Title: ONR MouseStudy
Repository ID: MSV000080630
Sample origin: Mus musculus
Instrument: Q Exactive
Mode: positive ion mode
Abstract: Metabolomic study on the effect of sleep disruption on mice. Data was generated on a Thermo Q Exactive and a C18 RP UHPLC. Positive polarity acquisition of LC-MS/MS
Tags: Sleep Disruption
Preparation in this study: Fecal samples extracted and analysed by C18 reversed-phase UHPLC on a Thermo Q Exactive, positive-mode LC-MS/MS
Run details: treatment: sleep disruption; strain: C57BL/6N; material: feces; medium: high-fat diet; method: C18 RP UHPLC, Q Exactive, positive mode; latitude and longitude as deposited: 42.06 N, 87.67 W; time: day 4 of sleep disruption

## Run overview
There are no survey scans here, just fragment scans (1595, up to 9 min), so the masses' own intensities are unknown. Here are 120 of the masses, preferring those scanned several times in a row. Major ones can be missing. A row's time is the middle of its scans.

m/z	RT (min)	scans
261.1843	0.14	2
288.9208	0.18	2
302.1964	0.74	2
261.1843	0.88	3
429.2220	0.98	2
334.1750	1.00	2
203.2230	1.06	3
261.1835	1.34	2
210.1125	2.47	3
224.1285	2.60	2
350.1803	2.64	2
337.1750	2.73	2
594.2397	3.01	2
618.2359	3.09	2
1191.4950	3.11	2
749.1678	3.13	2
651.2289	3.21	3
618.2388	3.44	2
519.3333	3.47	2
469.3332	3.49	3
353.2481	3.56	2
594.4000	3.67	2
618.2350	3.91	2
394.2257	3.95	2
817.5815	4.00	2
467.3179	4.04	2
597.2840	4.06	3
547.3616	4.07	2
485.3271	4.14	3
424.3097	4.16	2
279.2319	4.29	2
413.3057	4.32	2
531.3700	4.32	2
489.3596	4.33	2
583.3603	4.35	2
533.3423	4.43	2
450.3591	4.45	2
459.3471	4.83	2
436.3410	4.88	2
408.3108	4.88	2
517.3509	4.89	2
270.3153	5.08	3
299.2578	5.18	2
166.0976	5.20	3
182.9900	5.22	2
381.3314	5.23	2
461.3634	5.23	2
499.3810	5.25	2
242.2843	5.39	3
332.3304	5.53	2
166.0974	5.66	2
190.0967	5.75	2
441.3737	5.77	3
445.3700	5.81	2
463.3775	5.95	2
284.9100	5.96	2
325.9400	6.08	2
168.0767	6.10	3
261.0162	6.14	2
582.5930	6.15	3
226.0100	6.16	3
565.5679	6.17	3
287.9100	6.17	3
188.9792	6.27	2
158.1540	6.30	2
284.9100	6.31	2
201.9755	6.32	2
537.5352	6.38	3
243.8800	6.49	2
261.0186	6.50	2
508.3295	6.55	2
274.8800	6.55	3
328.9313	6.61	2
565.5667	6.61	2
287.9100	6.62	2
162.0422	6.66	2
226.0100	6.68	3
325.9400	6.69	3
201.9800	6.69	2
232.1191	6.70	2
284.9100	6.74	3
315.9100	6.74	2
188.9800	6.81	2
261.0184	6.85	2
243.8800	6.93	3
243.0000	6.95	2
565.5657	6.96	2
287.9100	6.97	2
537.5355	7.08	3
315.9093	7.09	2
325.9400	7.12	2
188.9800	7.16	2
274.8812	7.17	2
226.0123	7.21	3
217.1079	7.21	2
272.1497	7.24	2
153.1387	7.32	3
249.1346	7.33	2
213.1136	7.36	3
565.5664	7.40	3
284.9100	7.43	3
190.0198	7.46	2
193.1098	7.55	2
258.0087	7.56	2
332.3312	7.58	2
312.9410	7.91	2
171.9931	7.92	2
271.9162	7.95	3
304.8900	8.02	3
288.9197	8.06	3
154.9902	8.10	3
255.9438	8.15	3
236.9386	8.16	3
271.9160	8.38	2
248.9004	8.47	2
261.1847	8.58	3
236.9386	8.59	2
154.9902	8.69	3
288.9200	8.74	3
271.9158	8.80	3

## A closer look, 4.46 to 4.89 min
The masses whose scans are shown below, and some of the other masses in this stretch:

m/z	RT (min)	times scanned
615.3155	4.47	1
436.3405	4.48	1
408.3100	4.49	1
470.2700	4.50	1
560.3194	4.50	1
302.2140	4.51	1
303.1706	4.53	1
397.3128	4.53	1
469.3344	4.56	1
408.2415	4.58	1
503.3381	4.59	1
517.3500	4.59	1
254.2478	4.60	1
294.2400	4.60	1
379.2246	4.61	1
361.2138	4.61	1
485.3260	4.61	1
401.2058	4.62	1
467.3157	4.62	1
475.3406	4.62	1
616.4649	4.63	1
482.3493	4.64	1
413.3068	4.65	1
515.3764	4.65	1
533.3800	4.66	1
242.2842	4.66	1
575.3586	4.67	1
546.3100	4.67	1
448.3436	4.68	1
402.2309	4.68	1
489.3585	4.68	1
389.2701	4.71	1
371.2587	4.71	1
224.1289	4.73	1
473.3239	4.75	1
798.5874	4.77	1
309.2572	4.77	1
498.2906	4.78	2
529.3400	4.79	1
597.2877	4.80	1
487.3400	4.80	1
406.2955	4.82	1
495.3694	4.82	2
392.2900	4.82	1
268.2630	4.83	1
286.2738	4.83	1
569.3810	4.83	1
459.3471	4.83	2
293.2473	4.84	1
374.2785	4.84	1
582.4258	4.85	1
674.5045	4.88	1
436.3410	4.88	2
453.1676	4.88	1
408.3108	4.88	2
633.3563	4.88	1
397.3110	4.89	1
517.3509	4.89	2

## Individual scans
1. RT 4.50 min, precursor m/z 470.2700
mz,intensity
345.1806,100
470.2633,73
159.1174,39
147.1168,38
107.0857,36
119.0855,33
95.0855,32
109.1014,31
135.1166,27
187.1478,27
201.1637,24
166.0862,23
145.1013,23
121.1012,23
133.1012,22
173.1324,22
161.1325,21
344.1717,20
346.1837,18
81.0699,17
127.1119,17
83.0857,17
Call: By mass alone: 173.1324 C13H17+, 161.1325 C12H17+, 159.1174 C12H15+, 147.1168 C11H15+, 145.1013 C11H13+, 135.1166 C10H15+, 133.1012 C10H13+, 121.1012 C9H13+, 119.0855 C9H11+, 109.1014 C8H13+, 107.0857 C8H11+, 95.0855 C7H11+, 83.0857 C6H11+, 81.0699 C6H9+.

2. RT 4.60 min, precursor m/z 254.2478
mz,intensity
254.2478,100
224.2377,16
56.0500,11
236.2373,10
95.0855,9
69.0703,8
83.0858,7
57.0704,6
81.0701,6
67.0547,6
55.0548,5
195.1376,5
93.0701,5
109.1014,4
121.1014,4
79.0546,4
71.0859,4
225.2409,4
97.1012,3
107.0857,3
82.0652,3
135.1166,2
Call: Ion formula C16H32NO+; adduct and structure open. (p = 1.00).
Fragment ions:
m/z 254.2478 precursor
m/z 236.2373 C16H30N+ loss of H2O
m/z 224.2377 C15H30N+ loss of CH2O
m/z 135.1166 C10H15+
m/z 121.1014 C9H13+
m/z 109.1014 C8H13+
m/z 107.0857 C8H11+
m/z 97.1012 C7H13+
m/z 95.0855 C7H11+
m/z 93.0701 C7H9+
m/z 83.0858 C6H11+
m/z 82.0652 C5H8N+
m/z 81.0701 C6H9+
m/z 79.0546 C6H7+
m/z 71.0859 C5H11+
m/z 69.0703 C5H9+
m/z 67.0547 C5H7+
m/z 57.0704 C4H9+
m/z 56.0500 C3H6N+
m/z 55.0548 C4H7+

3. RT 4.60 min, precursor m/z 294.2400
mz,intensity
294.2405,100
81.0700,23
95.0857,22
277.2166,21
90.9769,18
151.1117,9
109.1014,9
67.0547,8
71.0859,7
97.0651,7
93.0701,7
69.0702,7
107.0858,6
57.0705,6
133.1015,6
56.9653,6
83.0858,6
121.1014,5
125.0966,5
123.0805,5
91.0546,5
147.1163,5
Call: Ion C16H33NNaO2+, likely [M+Na]+ of C16H33NO2; structure open. Another ion of the same compound would help confirm this. (p = 0.92).
Fragment ions:
m/z 294.2405 precursor
m/z 151.1117 C10H15O+
m/z 147.1163 C11H15+
m/z 133.1015 C10H13+
m/z 125.0966 C8H13O+
m/z 123.0805 C8H11O+
m/z 121.1014 C9H13+
m/z 109.1014 C8H13+
m/z 107.0858 C8H11+
m/z 97.0651 C6H9O+
m/z 95.0857 C7H11+
m/z 93.0701 C7H9+
m/z 91.0546 C7H7+
m/z 83.0858 C6H11+
m/z 81.0700 C6H9+
m/z 71.0859 C5H11+
m/z 69.0702 C5H9+
m/z 67.0547 C5H7+
m/z 57.0705 C4H9+

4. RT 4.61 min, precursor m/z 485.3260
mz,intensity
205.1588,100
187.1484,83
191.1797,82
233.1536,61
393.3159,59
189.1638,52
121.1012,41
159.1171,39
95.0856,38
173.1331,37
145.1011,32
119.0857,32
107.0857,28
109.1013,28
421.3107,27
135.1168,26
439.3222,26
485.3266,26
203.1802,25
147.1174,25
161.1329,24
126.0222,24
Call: Level 3: related to the [M+H-H2O]+ ion of Asiatic Acid, CC1CCC2(C(=O)O)CCC3(C)C(=CCC4C5(C)CC(O)C(O)C(C)(CO)C5CCC43C)C2C1C, with +O -H2 (+13.9793 Da). 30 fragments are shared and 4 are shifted. Ion formula C30H45O5+. Treat the relationship as a lead only.
Fragment ions:
m/z 485.3266 precursor
m/z 439.3222 C29H43O3+ loss of CH2O2
m/z 421.3107 C29H41O2+ loss of CH2O2 + H2O
m/z 233.1536 C15H21O2+
m/z 205.1588 C14H21O+
m/z 203.1802 C15H23+
m/z 191.1797 C14H23+
m/z 189.1638 C14H21+
m/z 187.1484 C14H19+
m/z 173.1331 C13H17+
m/z 161.1329 C12H17+
m/z 159.1171 C12H15+
m/z 147.1174 C11H15+
m/z 145.1011 C11H13+
m/z 135.1168 C10H15+
m/z 121.1012 C9H13+
m/z 119.0857 C9H11+
m/z 109.1013 C8H13+
m/z 107.0857 C8H11+
m/z 95.0856 C7H11+

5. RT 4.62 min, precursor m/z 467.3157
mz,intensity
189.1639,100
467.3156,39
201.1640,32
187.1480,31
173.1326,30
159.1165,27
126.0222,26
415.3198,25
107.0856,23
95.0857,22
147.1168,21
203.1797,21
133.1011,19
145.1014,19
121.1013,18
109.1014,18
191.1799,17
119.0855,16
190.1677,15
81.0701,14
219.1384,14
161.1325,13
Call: Level 3: related to the [M+H-H2O]+ ion of arjunic acid, CC1(C)CCC2(C(=O)O)CCC3(C)C(=CCC4C5(C)CC(O)C(O)C(C)(C)C5CCC43C)C2C1O, with -H4 (-4.0313 Da). 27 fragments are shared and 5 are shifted. Ion formula C30H43O4+. The formula is firmer than the structure.
Fragment ions:
m/z 467.3156 precursor
m/z 219.1384 C14H19O2+
m/z 203.1797 C15H23+
m/z 201.1640 C15H21+
m/z 191.1799 C14H23+
m/z 189.1639 C14H21+
m/z 187.1480 C14H19+
m/z 173.1326 C13H17+
m/z 161.1325 C12H17+
m/z 159.1165 C12H15+
m/z 147.1168 C11H15+
m/z 145.1014 C11H13+
m/z 133.1011 C10H13+
m/z 121.1013 C9H13+
m/z 119.0855 C9H11+
m/z 109.1014 C8H13+
m/z 107.0856 C8H11+
m/z 95.0857 C7H11+

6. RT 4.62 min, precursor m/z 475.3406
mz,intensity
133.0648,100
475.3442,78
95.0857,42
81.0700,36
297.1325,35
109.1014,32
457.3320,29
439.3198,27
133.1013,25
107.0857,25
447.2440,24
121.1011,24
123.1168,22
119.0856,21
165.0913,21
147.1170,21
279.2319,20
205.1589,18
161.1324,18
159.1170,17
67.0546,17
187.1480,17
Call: Best ion formula, uncertain: C29H47O5+. Another ion of the same compound would help confirm this. (p = 0.78).
Fragment ions:
m/z 475.3442 precursor
m/z 457.3320 C29H45O4+ loss of H2O
m/z 439.3198 C29H43O3+ loss of 2 H2O
m/z 279.2319 C18H31O2+
m/z 205.1589 C14H21O+
m/z 187.1480 C14H19+
m/z 165.0913 C10H13O2+
m/z 161.1324 C12H17+
m/z 159.1170 C12H15+
m/z 147.1170 C11H15+
m/z 133.1013 C10H13+
m/z 133.0648 C9H9O+
m/z 123.1168 C9H15+
m/z 121.1011 C9H13+
m/z 119.0856 C9H11+
m/z 109.1014 C8H13+
m/z 107.0857 C8H11+
m/z 95.0857 C7H11+
m/z 81.0700 C6H9+
m/z 67.0546 C5H7+

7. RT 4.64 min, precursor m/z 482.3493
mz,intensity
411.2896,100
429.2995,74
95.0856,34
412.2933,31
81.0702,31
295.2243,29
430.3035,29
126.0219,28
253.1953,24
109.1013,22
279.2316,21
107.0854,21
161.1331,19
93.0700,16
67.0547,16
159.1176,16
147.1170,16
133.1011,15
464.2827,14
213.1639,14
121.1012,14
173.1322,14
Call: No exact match. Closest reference: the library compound, CCC1C(O)C2C(CC(O)C3(C)C(C(C)CC(C)C(=O)O)CCC23)C2(C)CCC(O)CC12 ([M+NH4]+ 468.3684), shifted by +13.9793 (+O -H2). 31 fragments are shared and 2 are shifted. That gives C27H44O6 ([M+NH4]+). Treat the relationship as a lead only.
Fragment ions:
m/z 429.2995 C27H41O4+ loss of 2 H2O + NH3
m/z 411.2896 C27H39O3+
m/z 253.1953 C19H25+
m/z 213.1639 C16H21+
m/z 173.1322 C13H17+
m/z 161.1331 C12H17+
m/z 159.1176 C12H15+
m/z 147.1170 C11H15+
m/z 133.1011 C10H13+
m/z 121.1012 C9H13+
m/z 109.1013 C8H13+
m/z 107.0854 C8H11+
m/z 95.0856 C7H11+
m/z 93.0700 C7H9+
m/z 81.0702 C6H9+
m/z 67.0547 C5H7+

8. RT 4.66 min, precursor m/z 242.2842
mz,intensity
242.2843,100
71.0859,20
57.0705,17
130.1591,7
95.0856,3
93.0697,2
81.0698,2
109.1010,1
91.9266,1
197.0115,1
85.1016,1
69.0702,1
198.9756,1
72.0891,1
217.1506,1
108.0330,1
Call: Ion formula C16H36N+; adduct and structure open. (p = 1.00). Likely class: Organonitrogen compounds.
Fragment ions:
m/z 242.2843 precursor
m/z 130.1591 C8H20N+
m/z 85.1016 C6H13+
m/z 71.0859 C5H11+
m/z 69.0702 C5H9+
m/z 57.0705 C4H9+

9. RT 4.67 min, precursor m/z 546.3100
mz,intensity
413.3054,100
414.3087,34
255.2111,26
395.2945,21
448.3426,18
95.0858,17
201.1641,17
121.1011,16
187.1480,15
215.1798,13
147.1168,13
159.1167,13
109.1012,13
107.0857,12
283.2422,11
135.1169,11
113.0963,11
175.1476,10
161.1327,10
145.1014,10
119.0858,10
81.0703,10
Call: By mass alone: 161.1327 C12H17+, 159.1167 C12H15+, 147.1168 C11H15+, 145.1014 C11H13+, 135.1169 C10H15+, 121.1011 C9H13+, 119.0858 C9H11+, 109.1012 C8H13+, 107.0857 C8H11+, 95.0858 C7H11+, 81.0703 C6H9+.

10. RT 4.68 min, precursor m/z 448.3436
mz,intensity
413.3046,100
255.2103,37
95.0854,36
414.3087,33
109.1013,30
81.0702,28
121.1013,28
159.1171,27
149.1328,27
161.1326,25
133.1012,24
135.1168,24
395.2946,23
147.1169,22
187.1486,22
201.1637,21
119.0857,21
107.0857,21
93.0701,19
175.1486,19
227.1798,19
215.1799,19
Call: Best ion formula, uncertain: C27H46NO4+. (p = 0.54).
Fragment ions:
m/z 413.3046 C27H41O3+ loss of H2O + NH3
m/z 395.2946 C27H39O2+ loss of 2 H2O + NH3
m/z 255.2103 C19H27+
m/z 227.1798 C17H23+
m/z 215.1799 C16H23+
m/z 201.1637 C15H21+
m/z 187.1486 C14H19+
m/z 175.1486 C13H19+
m/z 161.1326 C12H17+
m/z 159.1171 C12H15+
m/z 149.1328 C11H17+
m/z 147.1169 C11H15+
m/z 135.1168 C10H15+
m/z 133.1012 C10H13+
m/z 121.1013 C9H13+
m/z 119.0857 C9H11+
m/z 109.1013 C8H13+
m/z 107.0857 C8H11+
m/z 95.0854 C7H11+
m/z 93.0701 C7H9+
m/z 81.0702 C6H9+

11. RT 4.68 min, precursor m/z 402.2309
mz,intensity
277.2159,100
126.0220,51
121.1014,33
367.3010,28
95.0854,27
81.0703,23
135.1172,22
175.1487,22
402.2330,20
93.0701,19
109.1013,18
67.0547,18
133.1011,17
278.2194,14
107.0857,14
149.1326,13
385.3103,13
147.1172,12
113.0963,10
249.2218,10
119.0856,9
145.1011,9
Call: Tentatively the lipid FA 18:3;O amide of taurine (C20H35NO5S, [M+H]+). (p = 0.61).
Fragment ions:
m/z 402.2330 precursor
m/z 277.2159 C18H29O2+
m/z 249.2218 C17H29O+
m/z 175.1487 C13H19+
m/z 149.1326 C11H17+
m/z 147.1172 C11H15+
m/z 145.1011 C11H13+
m/z 135.1172 C10H15+
m/z 133.1011 C10H13+
m/z 126.0220 C2H8NO3S+
m/z 121.1014 C9H13+
m/z 119.0856 C9H11+
m/z 113.0963 C7H13O+
m/z 109.1013 C8H13+
m/z 107.0857 C8H11+
m/z 95.0854 C7H11+
m/z 93.0701 C7H9+
m/z 81.0703 C6H9+
m/z 67.0547 C5H7+

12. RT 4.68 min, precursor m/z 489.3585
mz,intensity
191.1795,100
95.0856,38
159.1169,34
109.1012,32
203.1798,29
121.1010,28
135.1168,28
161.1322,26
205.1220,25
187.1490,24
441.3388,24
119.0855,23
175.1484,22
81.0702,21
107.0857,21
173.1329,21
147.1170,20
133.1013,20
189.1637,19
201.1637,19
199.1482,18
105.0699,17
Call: Ion C30H49O5+, likely [M+H]+ of C30H48O5; structure open. (p = 0.83). Likely class: Prenol lipids.
Fragment ions:
m/z 441.3388 C29H45O3+ loss of CH4O2
m/z 205.1220 C13H17O2+
m/z 203.1798 C15H23+
m/z 201.1637 C15H21+
m/z 199.1482 C15H19+
m/z 191.1795 C14H23+
m/z 189.1637 C14H21+
m/z 187.1490 C14H19+
m/z 175.1484 C13H19+
m/z 173.1329 C13H17+
m/z 161.1322 C12H17+
m/z 159.1169 C12H15+
m/z 147.1170 C11H15+
m/z 135.1168 C10H15+
m/z 133.1013 C10H13+
m/z 121.1010 C9H13+
m/z 119.0855 C9H11+
m/z 109.1012 C8H13+
m/z 107.0857 C8H11+
m/z 105.0699 C8H9+
m/z 95.0856 C7H11+
m/z 81.0702 C6H9+

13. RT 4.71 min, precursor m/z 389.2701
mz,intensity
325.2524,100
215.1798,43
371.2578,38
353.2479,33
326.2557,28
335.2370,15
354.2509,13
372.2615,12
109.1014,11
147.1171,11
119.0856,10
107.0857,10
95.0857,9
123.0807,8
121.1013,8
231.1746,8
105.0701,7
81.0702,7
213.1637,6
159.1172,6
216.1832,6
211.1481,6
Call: Tentatively 3,12-Diketocholanic acid, CC(CCC(=O)O)C1CCC2C3CCC4CC(=O)CCC4(C)C3CC(=O)C12C or a related isomer (C24H36O4, [M+H]+). (p = 0.52). Likely class: Steroids and steroid derivatives.
Possible structures for C24H36O4 [M+H]+ (probability):
3,12-Diketocholanic acid, CC(CCC(=O)O)C1CCC2C3CCC4CC(=O)CCC4(C)C3CC(=O)C12C, p=40%
7,12-Dioxo-5beta-cholan-24-oic acid, CC(CCC(=O)O)C1CCC2C3C(=O)CC4CCCCC4(C)C3CC(=O)C12C, p=4%
not listed, p=56%
Fragment ions:
m/z 371.2578 C24H35O3+ loss of H2O
m/z 353.2479 C24H33O2+ loss of 2 H2O
m/z 335.2370 C24H31O+ loss of 3 H2O
m/z 325.2524 C23H33O+ loss of CH2O2 + H2O
m/z 231.1746 C16H23O+
m/z 215.1798 C16H23+
m/z 213.1637 C16H21+
m/z 211.1481 C16H19+
m/z 159.1172 C12H15+
m/z 147.1171 C11H15+
m/z 123.0807 C8H11O+
m/z 121.1013 C9H13+
m/z 119.0856 C9H11+
m/z 109.1014 C8H13+
m/z 107.0857 C8H11+
m/z 105.0701 C8H9+
m/z 95.0857 C7H11+
m/z 81.0702 C6H9+

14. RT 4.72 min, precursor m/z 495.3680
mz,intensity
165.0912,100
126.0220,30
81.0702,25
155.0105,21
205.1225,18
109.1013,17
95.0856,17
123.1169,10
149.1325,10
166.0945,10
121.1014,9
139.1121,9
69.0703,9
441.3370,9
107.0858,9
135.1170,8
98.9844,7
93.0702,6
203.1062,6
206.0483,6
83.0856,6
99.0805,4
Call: Ion C29H51O6+, likely [M+H]+ of C29H50O6; structure open. (p = 0.90).
Fragment ions:
m/z 441.3370 C29H45O3+ loss of 3 H2O
m/z 205.1225 C13H17O2+
m/z 203.1062 C13H15O2+
m/z 165.0912 C10H13O2+
m/z 149.1325 C11H17+
m/z 139.1121 C9H15O+
m/z 135.1170 C10H15+
m/z 123.1169 C9H15+
m/z 121.1014 C9H13+
m/z 109.1013 C8H13+
m/z 107.0858 C8H11+
m/z 95.0856 C7H11+
m/z 93.0702 C7H9+
m/z 83.0856 C6H11+
m/z 81.0702 C6H9+
m/z 69.0703 C5H9+

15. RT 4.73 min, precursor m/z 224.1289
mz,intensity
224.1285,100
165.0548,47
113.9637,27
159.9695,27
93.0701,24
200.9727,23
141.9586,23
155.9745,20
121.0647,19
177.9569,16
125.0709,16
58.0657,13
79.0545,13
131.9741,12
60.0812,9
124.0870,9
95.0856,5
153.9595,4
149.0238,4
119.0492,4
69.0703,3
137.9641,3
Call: Best ion formula, uncertain: C12H18NO3+.

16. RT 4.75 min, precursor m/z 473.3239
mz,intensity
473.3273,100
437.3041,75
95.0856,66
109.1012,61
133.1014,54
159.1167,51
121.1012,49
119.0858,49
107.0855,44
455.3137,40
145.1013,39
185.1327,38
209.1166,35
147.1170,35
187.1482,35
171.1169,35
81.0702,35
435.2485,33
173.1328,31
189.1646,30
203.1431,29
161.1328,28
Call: Ion C29H45O5+, likely [M+H]+ of C29H44O5; structure open. A better scan would help confirm this. (p = 0.77).
Fragment ions:
m/z 473.3273 precursor
m/z 455.3137 C29H43O4+ loss of H2O
m/z 437.3041 C29H41O3+ loss of 2 H2O
m/z 209.1166 C12H17O3+
m/z 203.1431 C14H19O+
m/z 189.1646 C14H21+
m/z 187.1482 C14H19+
m/z 185.1327 C14H17+
m/z 173.1328 C13H17+
m/z 171.1169 C13H15+
m/z 161.1328 C12H17+
m/z 159.1167 C12H15+
m/z 147.1170 C11H15+
m/z 145.1013 C11H13+
m/z 133.1014 C10H13+
m/z 121.1012 C9H13+
m/z 119.0858 C9H11+
m/z 109.1012 C8H13+
m/z 107.0855 C8H11+
m/z 95.0856 C7H11+
m/z 81.0702 C6H9+

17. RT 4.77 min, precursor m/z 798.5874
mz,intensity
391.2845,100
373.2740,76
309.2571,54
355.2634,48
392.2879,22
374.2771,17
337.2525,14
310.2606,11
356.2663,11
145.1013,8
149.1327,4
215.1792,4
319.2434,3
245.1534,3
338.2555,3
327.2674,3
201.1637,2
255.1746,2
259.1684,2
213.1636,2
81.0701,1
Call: [2M+NH4]+ of C24H38O4; probably 12-Ketolithocholic acid, CC(CCC(=O)O)C1CCC2C3CCC4CC(O)CCC4(C)C3CC(=O)C12C or a near isomer. Another ion of the same compound would help confirm this. (p = 0.75).
Fragment ions:
m/z 391.2845 C24H39O4+
m/z 373.2740 C24H37O3+
m/z 355.2634 C24H35O2+
m/z 337.2525 C24H33O+
m/z 309.2571 C23H33+
m/z 215.1792 C16H23+
m/z 149.1327 C11H17+
m/z 145.1013 C11H13+

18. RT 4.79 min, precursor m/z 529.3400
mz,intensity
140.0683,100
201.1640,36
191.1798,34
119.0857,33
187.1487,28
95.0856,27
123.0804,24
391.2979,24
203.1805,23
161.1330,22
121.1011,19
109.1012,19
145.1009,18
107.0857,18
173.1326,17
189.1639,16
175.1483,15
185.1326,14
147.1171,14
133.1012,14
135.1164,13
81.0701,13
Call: By mass alone: 173.1326 C13H17+, 161.1330 C12H17+, 147.1171 C11H15+, 145.1009 C11H13+, 133.1012 C10H13+, 121.1011 C9H13+, 119.0857 C9H11+, 109.1012 C8H13+, 107.0857 C8H11+, 95.0856 C7H11+, 81.0701 C6H9+.

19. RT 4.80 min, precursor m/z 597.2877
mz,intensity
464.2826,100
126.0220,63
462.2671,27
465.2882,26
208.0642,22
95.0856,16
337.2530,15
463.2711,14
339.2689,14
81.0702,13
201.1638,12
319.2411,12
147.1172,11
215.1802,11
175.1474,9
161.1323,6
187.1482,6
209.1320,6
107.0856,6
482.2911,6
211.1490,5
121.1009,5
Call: Tentatively Taurochenodeoxycholic acid 3-sulfate, CC(CCC(=O)NCCS(=O)(=O)O)C1CCC2C3C(O)CC4CC(OS(=O)(=O)O)CCC4(C)C3CCC12C or a related isomer (C26H45NO9S2, [M+NH4]+). (p = 0.57).
Possible structures for C26H45NO9S2 [M+NH4]+ (probability):
Taurochenodeoxycholic acid 3-sulfate, CC(CCC(=O)NCCS(=O)(=O)O)C1CCC2C3C(O)CC4CC(OS(=O)(=O)O)CCC4(C)C3CCC12C, p=17%
Taurochenodeoxycholic acid 7-sulfate, CC(CCC(=O)NCCS(=O)(=O)O)C1CCC2C3C(OS(=O)(=O)O)CC4CC(O)CCC4(C)C3CCC12C, p=4%
not listed, p=79%
Fragment ions:
m/z 464.2826 C22H42NO9+
m/z 339.2689 C24H35O+
m/z 215.1802 C16H23+
m/z 211.1490 C16H19+
m/z 208.0642 C7H14NO4S+
m/z 201.1638 C15H21+
m/z 187.1482 C14H19+
m/z 175.1474 C13H19+
m/z 161.1323 C12H17+
m/z 147.1172 C11H15+
m/z 126.0220 C2H8NO3S+
m/z 121.1009 C9H13+
m/z 107.0856 C8H11+
m/z 95.0856 C7H11+
m/z 81.0702 C6H9+

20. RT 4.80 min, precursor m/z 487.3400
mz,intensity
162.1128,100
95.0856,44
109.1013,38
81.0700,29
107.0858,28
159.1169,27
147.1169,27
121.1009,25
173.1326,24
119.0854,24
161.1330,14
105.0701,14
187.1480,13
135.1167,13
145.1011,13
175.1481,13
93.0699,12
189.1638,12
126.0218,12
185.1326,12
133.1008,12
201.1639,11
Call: Best ion formula, uncertain: C30H47O5+. (p = 0.88). Likely class: Prenol lipids.
Fragment ions:
m/z 201.1639 C15H21+
m/z 189.1638 C14H21+
m/z 187.1480 C14H19+
m/z 185.1326 C14H17+
m/z 175.1481 C13H19+
m/z 173.1326 C13H17+
m/z 161.1330 C12H17+
m/z 159.1169 C12H15+
m/z 147.1169 C11H15+
m/z 145.1011 C11H13+
m/z 135.1167 C10H15+
m/z 133.1008 C10H13+
m/z 121.1009 C9H13+
m/z 119.0854 C9H11+
m/z 109.1013 C8H13+
m/z 107.0858 C8H11+
m/z 105.0701 C8H9+
m/z 95.0856 C7H11+
m/z 93.0699 C7H9+
m/z 81.0700 C6H9+

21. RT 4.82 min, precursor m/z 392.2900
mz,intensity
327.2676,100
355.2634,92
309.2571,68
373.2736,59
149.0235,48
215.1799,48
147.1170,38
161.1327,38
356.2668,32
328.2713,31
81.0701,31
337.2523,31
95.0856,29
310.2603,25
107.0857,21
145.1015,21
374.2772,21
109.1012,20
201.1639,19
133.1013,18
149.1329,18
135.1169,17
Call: [M+H]+ of C24H38O4; probably 12-Ketolithocholic acid, CC(CCC(=O)O)C1CCC2C3CCC4CC(O)CCC4(C)C3CC(=O)C12C or a near isomer. (p = 0.78) Likely class: Steroids and steroid derivatives. The selected precursor is its M+1 isotope peak.

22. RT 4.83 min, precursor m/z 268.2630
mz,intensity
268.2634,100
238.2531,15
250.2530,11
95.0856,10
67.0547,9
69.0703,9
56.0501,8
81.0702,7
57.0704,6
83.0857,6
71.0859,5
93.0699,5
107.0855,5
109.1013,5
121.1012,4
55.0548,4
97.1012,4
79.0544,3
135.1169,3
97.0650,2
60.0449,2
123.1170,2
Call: Ion formula C17H34NO+; adduct and structure open. (p = 1.00).
Fragment ions:
m/z 268.2634 precursor
m/z 250.2530 C17H32N+ loss of H2O
m/z 238.2531 C16H32N+ loss of CH2O
m/z 135.1169 C10H15+
m/z 123.1170 C9H15+
m/z 121.1012 C9H13+
m/z 109.1013 C8H13+
m/z 107.0855 C8H11+
m/z 97.1012 C7H13+
m/z 97.0650 C6H9O+
m/z 95.0856 C7H11+
m/z 93.0699 C7H9+
m/z 83.0857 C6H11+
m/z 81.0702 C6H9+
m/z 79.0544 C6H7+
m/z 71.0859 C5H11+
m/z 69.0703 C5H9+
m/z 67.0547 C5H7+
m/z 60.0449 C2H6NO+
m/z 57.0704 C4H9+
m/z 56.0501 C3H6N+
m/z 55.0548 C4H7+

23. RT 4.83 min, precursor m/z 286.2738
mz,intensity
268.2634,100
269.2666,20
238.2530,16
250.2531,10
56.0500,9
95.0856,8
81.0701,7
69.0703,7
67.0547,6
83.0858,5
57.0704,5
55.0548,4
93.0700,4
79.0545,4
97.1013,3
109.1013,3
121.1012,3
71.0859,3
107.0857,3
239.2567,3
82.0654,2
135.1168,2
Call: Ion C17H36NO2+, likely [M+H]+ of C17H35NO2; structure open. (p = 0.96). Likely class: Organooxygen compounds.
Fragment ions:
m/z 268.2634 C17H34NO+ loss of H2O
m/z 250.2531 C17H32N+ loss of 2 H2O
m/z 238.2530 C16H32N+ loss of CH4O2
m/z 95.0856 C7H11+
m/z 83.0858 C6H11+
m/z 81.0701 C6H9+
m/z 69.0703 C5H9+
m/z 67.0547 C5H7+
m/z 57.0704 C4H9+
m/z 56.0500 C3H6N+

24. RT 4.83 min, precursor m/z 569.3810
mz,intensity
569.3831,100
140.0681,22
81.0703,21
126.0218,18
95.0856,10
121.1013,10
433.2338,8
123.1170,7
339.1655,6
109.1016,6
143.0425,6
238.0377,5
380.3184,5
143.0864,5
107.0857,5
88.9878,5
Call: By mass alone: 143.0864 C11H11+, 123.1170 C9H15+, 121.1013 C9H13+, 109.1016 C8H13+, 107.0857 C8H11+, 95.0856 C7H11+, 81.0703 C6H9+.

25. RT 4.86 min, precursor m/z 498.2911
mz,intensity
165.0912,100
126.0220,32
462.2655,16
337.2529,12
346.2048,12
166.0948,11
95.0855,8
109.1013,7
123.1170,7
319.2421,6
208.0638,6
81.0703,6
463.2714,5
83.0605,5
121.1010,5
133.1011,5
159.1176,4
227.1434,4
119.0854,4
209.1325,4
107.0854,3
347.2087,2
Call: Ion C26H44NO6S+, likely [M+H]+ of C26H43NO6S; structure open. (p = 0.84). Likely class: Prenol lipids.
Possible structures for C26H43NO6S [M+H]+ (probability):
Cc1c(C)c2c(c(C)c1O)CCC(C)(CCCC(C)CCCC(C)C(=O)NCCS(=O)(=O)O)O2 (in silico), p=15%
not listed, p=85%
Fragment ions:
m/z 462.2655 C26H40NO4S+ loss of 2 H2O
m/z 346.2048 C17H32NO4S+
m/z 337.2529 C24H33O+
m/z 319.2421 C24H31+
m/z 227.1434 C16H19O+
m/z 209.1325 C16H17+
m/z 208.0638 C7H14NO4S+
m/z 165.0912 C10H13O2+
m/z 159.1176 C12H15+
m/z 133.1011 C10H13+
m/z 126.0220 C2H8NO3S+
m/z 123.1170 C9H15+
m/z 121.1010 C9H13+
m/z 119.0854 C9H11+
m/z 109.1013 C8H13+
m/z 95.0855 C7H11+
m/z 81.0703 C6H9+

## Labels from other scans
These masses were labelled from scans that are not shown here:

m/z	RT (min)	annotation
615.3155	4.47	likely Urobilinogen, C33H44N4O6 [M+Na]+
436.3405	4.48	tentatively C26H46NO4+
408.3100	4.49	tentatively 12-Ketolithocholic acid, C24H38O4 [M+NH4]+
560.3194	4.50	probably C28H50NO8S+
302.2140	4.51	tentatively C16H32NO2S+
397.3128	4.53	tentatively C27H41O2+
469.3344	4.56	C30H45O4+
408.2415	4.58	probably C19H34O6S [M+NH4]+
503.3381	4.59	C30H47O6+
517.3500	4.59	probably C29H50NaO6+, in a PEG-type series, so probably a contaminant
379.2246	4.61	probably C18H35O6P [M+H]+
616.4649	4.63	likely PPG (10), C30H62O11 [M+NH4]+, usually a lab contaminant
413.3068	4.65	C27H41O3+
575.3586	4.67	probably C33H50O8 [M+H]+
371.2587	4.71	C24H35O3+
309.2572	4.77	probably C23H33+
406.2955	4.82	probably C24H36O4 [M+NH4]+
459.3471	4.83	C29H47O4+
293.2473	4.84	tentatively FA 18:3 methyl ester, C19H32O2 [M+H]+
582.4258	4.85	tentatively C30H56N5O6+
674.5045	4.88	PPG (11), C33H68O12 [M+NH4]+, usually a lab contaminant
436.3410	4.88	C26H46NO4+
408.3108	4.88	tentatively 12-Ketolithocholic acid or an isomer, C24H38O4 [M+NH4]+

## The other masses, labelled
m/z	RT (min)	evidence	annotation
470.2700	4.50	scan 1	no label
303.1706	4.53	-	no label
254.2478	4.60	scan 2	C16H32NO+
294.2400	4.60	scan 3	probably C16H33NO2 [M+Na]+
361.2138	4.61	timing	probably [M+H-H2O]+ of the molecule that gives 379.2246 (C18H35O6P)
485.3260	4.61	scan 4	C30H45O5+
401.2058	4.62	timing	probably [M+Na]+ of the molecule that gives 379.2246 (C18H35O6P)
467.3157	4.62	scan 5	C30H43O4+
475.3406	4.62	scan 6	tentatively C29H47O5+
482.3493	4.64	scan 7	probably C27H44O6 [M+NH4]+
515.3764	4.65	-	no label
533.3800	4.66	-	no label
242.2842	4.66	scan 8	C16H36N+
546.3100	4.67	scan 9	no label
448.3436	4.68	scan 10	tentatively C27H46NO4+
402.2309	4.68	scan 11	tentatively FA 18:3;O amide of taurine, C20H35NO5S [M+H]+
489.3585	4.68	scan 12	probably C30H48O5 [M+H]+
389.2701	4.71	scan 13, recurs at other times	tentatively 3,12-Diketocholanic acid or an isomer, C24H36O4 [M+H]+ (perhaps background, or a peak's tail)
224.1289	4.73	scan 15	tentatively C12H18NO3+
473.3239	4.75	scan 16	probably C29H44O5 [M+H]+, in a PEG-type series, so probably a contaminant
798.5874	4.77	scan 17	likely 12-Ketolithocholic acid or an isomer, C24H38O4 [2M+NH4]+
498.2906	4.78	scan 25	probably C26H43NO6S [M+H]+
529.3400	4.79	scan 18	no label
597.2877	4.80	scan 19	tentatively Taurochenodeoxycholic acid 3-sulfate or an isomer, C26H45NO9S2 [M+NH4]+
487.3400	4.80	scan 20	tentatively C30H47O5+
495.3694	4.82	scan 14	probably C29H50O6 [M+H]+
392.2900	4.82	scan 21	perhaps an isotope peak of C24H39O4+
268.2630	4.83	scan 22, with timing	probably [M+H-H2O]+ of the molecule that gives 286.2738 (C17H35NO2)
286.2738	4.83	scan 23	probably C17H35NO2 [M+H]+
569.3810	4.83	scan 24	no label
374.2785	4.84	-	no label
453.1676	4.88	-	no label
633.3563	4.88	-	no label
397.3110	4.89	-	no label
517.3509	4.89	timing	probably [M+Na]+ of the molecule that gives 495.3694 (C29H50O6)

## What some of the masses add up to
- At 4.61 min, 3 masses probably come from one molecule, C18H35O6P: 379.2246 [M+H]+, 401.2058 [M+Na]+ and 361.2138 [M+H-H2O]+.
- At 4.82 min, 2 masses probably come from one molecule, C29H50O6: 495.3694 [M+H]+ and 517.3509 [M+Na]+.
- At 4.83 min, 2 masses probably come from one molecule, C17H35NO2: 286.2738 [M+H]+ and 268.2630 [M+H-H2O]+.